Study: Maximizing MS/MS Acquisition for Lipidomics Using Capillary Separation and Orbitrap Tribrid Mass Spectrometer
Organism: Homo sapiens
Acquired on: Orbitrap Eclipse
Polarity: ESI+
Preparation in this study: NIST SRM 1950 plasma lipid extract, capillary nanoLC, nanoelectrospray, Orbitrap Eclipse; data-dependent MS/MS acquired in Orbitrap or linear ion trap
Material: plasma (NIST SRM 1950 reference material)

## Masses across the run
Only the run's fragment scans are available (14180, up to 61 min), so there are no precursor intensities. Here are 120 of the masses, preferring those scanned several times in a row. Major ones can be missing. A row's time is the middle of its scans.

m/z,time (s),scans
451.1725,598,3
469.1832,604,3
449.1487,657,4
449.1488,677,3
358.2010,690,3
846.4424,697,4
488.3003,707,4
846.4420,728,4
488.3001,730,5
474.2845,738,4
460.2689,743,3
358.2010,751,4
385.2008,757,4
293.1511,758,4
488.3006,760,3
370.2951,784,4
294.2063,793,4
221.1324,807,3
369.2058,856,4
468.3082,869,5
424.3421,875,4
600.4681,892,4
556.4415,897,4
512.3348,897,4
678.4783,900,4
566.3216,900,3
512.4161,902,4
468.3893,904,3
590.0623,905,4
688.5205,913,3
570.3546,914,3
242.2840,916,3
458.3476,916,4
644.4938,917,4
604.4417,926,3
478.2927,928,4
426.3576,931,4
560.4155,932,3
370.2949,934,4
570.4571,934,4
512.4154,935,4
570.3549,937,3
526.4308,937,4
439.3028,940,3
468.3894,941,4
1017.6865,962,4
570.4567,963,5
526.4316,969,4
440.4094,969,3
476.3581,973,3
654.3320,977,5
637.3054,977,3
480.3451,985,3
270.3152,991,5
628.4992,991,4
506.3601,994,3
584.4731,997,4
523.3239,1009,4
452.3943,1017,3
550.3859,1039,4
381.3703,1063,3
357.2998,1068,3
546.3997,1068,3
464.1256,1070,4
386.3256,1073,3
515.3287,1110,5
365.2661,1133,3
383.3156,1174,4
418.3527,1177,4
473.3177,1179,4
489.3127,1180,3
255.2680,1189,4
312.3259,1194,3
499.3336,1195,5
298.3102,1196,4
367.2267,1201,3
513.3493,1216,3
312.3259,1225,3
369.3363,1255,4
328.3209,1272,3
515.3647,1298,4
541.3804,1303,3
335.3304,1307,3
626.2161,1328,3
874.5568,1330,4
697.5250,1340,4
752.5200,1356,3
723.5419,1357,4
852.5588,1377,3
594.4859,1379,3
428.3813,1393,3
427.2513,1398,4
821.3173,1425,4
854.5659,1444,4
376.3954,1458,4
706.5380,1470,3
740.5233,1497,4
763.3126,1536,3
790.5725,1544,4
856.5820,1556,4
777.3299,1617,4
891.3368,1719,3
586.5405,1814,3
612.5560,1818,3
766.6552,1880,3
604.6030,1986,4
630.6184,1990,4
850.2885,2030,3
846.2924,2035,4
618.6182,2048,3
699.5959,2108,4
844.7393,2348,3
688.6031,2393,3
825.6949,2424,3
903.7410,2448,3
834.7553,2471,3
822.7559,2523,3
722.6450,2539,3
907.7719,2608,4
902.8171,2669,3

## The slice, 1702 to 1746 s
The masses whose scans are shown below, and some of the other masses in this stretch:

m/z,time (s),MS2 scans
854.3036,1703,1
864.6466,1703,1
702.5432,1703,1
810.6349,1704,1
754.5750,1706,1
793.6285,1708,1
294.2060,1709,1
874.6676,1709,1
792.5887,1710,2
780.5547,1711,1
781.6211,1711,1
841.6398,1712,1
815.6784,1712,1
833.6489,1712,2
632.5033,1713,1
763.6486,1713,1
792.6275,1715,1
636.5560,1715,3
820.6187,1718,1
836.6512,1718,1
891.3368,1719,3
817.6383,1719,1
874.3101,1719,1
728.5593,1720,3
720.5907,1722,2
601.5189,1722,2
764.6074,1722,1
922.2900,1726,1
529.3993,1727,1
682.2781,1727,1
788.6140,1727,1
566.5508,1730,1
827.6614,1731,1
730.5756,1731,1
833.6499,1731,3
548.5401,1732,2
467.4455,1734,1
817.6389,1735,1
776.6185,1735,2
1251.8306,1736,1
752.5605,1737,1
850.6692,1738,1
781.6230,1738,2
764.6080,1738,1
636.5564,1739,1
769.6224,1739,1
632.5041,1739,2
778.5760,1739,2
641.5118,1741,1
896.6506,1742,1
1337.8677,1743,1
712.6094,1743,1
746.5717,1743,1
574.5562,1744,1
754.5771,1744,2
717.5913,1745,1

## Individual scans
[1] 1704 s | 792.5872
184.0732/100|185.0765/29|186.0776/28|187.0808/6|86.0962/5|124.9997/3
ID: Peaks explained: 184.0732 C5H15NO4P+, 86.0962 C5H12N+. Level 3: PC O-38:6 | C46H82NO7P | [M+H]+.

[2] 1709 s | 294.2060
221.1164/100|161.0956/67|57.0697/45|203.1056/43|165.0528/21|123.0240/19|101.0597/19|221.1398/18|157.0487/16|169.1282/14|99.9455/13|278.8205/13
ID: Fragment formulas: 221.1164 C13H17O3+, 161.0956 C11H13O+, 101.0597 C5H9O2+, 57.0697 C4H9+. Composition C17H28NO3+; not identified further. Confidence 1.00.

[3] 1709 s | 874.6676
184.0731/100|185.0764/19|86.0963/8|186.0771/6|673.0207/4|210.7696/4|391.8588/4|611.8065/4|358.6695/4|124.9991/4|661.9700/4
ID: Assigned ions: 184.0731 C5H15NO4P+, 124.9991 C2H6O4P+, 86.0963 C5H12N+. [M+H]+ of PC O-44:7, C52H92NO7P (rule-based lipid annotation).

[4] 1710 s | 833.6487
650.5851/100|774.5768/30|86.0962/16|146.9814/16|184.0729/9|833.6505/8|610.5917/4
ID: Peaks explained: 774.5768 C44H82NNaO6P+, 146.9814 C2H5NaO4P+, 86.0962 C5H12N+. Ion C47H91N2NaO6P+, likely [M+Na]+ of C47H91N2O6P; structure open. Confidence 0.99.

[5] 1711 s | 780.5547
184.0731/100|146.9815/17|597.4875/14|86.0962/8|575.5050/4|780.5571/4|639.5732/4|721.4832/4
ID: Assigned product ions: 597.4875 C39H65O4+, 184.0731 C5H15NO4P+. Probably PC 36:5, C44H78NO8P, as [M+H]+. Confidence 0.82.

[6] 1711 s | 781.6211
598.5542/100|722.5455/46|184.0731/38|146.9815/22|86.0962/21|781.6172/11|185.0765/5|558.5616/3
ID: Assigned ions: 722.5455 C40H78NNaO6P+, 598.5542 C40H72NO2+, 146.9815 C2H5NaO4P+. Ion C43H87N2NaO6P+, likely [M+Na]+ of C43H87N2O6P; structure open. Confidence 0.96.

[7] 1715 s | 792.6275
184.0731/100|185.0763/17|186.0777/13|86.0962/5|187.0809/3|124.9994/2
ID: Ion formula probably C47H87NO6P+. Another ion of the same compound would help confirm this. Confidence 0.77.

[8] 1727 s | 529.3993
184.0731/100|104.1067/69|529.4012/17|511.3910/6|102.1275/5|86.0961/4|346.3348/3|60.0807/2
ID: Assigned ions: 104.1067 C5H14NO+, 102.1275 C6H16N+. Level 4: C32H53N2O4+.

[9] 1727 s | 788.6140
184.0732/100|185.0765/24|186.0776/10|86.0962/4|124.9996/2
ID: Lipid: PC 36:1 (C44H86NO8P, [M+H]+).

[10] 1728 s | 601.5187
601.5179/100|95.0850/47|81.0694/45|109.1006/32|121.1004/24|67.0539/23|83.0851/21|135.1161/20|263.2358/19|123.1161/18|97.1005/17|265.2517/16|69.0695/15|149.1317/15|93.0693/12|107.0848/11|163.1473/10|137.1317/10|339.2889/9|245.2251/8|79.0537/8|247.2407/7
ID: Peaks explained: 95.0850 C7H11+, 81.0694 C6H9+. Ion C39H69O4+, likely [M+H-H2O]+ of C39H70O5; structure open. Confidence 0.94.

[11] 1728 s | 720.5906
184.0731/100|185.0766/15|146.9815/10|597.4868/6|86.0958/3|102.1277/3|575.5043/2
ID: [M+H]+ of PC O-32:0, C40H82NO7P. Confidence 0.90.

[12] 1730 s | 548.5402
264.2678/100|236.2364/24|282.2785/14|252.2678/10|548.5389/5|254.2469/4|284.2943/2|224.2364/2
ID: Assigned ions: 282.2785 C18H36NO+, 264.2678 C18H34N+, 252.2678 C17H34N+, 236.2364 C16H30N+. Fragments are those of a ceramide. Mass fits Cer 18:1;O2/18:0, C36H71NO3, as [M+H-H2O]+.

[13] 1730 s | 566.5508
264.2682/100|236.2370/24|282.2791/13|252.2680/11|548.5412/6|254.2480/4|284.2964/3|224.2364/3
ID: Appears at about the same time as scan 12, and the two masses fit one molecule, C36H71NO3, as [M+H-H2O]+ there and [M+H]+ here. Assigned product ions: 282.2791 C18H36NO+, 264.2682 C18H34N+, 236.2370 C16H30N+. [M+H]+ of Cer 18:1;O2/18:0, C36H71NO3 (rule-based lipid annotation).

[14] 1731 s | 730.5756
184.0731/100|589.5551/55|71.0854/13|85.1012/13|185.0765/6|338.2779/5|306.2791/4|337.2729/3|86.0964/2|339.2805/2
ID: Assigned ions: 589.5551 C39H73O3+, 306.2791 C20H36NO+, 184.0731 C5H15NO4P+, 85.1012 C6H13+, 71.0854 C5H11+. Composition C41H81NO7P+; not identified further. Confidence 0.99.

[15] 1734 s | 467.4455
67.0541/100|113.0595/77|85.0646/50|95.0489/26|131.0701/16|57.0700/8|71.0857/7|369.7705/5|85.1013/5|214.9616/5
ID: Fragment formulas: 113.0595 C6H9O2+, 85.0646 C5H9O+, 67.0541 C5H7+. C30H59O3+ fits the precursor's mass; [M+H]+ of C30H58O3. Structure not assigned.

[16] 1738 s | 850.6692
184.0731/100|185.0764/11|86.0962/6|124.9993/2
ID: Assigned product ions: 184.0731 C5H15NO4P+, 86.0962 C5H12N+. Level 3: PC O-42:5 | C50H92NO7P | [M+H]+.

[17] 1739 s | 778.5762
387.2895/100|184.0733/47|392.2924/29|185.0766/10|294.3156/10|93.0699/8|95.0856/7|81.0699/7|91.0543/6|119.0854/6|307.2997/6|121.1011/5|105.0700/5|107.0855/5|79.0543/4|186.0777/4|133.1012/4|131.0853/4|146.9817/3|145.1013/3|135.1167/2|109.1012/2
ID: Fragments: 387.2895 C25H39O3+, 294.3156 C20H40N+, 184.0733 C5H15NO4P+, 93.0699 C7H9+. Ion C45H81NO7P+, likely [M+H]+ of C45H80NO7P; structure open. Confidence 0.95.

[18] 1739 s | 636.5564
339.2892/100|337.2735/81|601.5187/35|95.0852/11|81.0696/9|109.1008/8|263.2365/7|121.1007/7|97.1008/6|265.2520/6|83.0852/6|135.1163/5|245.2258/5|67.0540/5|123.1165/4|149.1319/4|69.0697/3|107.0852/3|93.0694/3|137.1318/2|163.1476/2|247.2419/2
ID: Assigned ions: 339.2892 C21H39O3+, 337.2735 C21H37O3+. The fragments point to diacylglycerol: DG 18:1_18:2, C39H70O5, [M+NH4]+.

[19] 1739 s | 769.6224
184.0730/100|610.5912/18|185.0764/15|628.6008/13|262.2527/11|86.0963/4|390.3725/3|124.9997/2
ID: Assigned ions: 628.6008 C42H78NO2+, 610.5912 C42H76NO+, 184.0730 C5H15NO4P+. Composition C44H86N2O6P+; not identified further. Confidence 0.96.

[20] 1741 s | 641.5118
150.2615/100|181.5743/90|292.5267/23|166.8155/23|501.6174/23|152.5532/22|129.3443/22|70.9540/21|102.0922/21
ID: Comes out with scan 18, and together they fit one molecule, C39H70O5, as [M+NH4]+ there and [M+Na]+ here. That would make the ion C39H70NaO5+.

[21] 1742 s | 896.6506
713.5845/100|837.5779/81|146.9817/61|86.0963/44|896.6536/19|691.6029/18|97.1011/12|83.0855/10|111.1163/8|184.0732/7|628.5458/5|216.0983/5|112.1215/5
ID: Fragments: 146.9817 C2H5NaO4P+, 97.1011 C7H13+, 86.0963 C5H12N+, 83.0855 C6H11+. Ion C52H92NNaO7P+, likely [M+Na]+ of C52H92NO7P; structure open. Confidence 0.91.

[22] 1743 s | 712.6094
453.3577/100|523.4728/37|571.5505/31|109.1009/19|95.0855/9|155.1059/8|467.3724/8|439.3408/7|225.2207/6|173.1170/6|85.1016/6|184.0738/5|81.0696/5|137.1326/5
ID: Composition C42H82NO7+; not identified further. Confidence 0.98. Likely class: Glycerolipids.

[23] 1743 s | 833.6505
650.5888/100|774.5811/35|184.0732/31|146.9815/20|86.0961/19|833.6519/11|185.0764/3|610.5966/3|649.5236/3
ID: Fragments: 146.9815 C2H5NaO4P+, 86.0961 C5H12N+. Ion C47H91N2NaO6P+, likely [M+Na]+ of C47H91N2O6P; structure open. Confidence 0.98. Likely class: Sphingolipids.

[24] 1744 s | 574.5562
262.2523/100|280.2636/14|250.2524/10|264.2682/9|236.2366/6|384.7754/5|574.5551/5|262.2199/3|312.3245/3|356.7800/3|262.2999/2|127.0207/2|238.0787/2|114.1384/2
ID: Assigned product ions: 280.2636 C18H34NO+, 262.2523 C18H32N+, 250.2524 C17H32N+. Composition C38H72NO2+; not identified further. Confidence 1.00.

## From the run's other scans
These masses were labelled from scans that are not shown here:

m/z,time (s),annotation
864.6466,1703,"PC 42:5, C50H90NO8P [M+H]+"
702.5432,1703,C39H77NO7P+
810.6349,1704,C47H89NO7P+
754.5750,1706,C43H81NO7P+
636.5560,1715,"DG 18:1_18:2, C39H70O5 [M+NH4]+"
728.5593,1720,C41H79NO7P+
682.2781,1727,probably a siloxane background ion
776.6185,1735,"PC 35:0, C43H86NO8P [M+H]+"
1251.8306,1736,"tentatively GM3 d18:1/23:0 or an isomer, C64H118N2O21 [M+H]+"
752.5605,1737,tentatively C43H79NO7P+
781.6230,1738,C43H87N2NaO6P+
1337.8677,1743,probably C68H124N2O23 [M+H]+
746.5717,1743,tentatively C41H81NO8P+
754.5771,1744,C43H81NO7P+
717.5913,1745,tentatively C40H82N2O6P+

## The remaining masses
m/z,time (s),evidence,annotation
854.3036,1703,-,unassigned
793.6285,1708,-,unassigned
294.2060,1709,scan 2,C17H28NO3+
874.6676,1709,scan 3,"PC O-44:7, C52H92NO7P [M+H]+"
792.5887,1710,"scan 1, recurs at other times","PC O-38:6, C46H82NO7P [M+H]+ (perhaps background, or a peak's tail)"
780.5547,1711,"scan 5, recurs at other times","likely PC 36:5, C44H78NO8P [M+H]+ (perhaps background, or a peak's tail)"
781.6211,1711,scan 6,probably C43H87N2O6P [M+Na]+
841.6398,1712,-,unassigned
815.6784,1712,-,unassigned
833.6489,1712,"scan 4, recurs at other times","probably C47H91N2O6P [M+Na]+ (perhaps background, or a peak's tail)"
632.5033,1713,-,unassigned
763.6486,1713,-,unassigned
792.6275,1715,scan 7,tentatively C47H87NO6P+
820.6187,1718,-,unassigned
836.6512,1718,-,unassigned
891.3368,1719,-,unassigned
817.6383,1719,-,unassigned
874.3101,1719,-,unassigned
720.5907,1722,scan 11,"PC O-32:0, C40H82NO7P [M+H]+"
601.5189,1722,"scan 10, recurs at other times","probably C39H70O5 [M+H-H2O]+ (perhaps background, or a peak's tail)"
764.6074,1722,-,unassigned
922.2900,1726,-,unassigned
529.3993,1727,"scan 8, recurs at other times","C32H53N2O4+ (perhaps background, or a peak's tail)"
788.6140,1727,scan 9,"PC 36:1, C44H86NO8P [M+H]+"
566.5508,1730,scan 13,"Cer 18:1;O2/18:0, C36H71NO3 [M+H]+"
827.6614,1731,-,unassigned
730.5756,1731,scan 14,C41H81NO7P+
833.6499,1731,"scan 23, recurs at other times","probably C47H91N2O6P [M+Na]+ (perhaps background, or a peak's tail)"
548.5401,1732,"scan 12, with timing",probably [M+H-H2O]+ of the molecule that gives 566.5508 (Cer 18:1;O2/18:0)
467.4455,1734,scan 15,probably C30H58O3 [M+H]+
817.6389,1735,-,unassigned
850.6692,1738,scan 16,"PC O-42:5, C50H92NO7P [M+H]+"
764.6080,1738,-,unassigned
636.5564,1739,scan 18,"DG 18:1_18:2, C39H70O5 [M+NH4]+"
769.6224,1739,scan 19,C44H86N2O6P+
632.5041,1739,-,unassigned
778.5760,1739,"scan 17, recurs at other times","probably C45H80NO7P [M+H]+ (perhaps background, or a peak's tail)"
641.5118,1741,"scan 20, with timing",probably [M+Na]+ of the molecule that gives 636.5564 (DG 18:1_18:2)
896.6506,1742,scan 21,probably C52H92NO7P [M+Na]+
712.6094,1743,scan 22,C42H82NO7+
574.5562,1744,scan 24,C38H72NO2+

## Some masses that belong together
- At 1730 s, 2 masses probably come from one molecule, Cer 18:1;O2/18:0 (C36H71NO3): 566.5508 [M+H]+ and 548.5401 [M+H-H2O]+.
- At 1739 s, 2 masses probably come from one molecule, DG 18:1_18:2 (C39H70O5): 636.5564 [M+NH4]+ and 641.5118 [M+Na]+.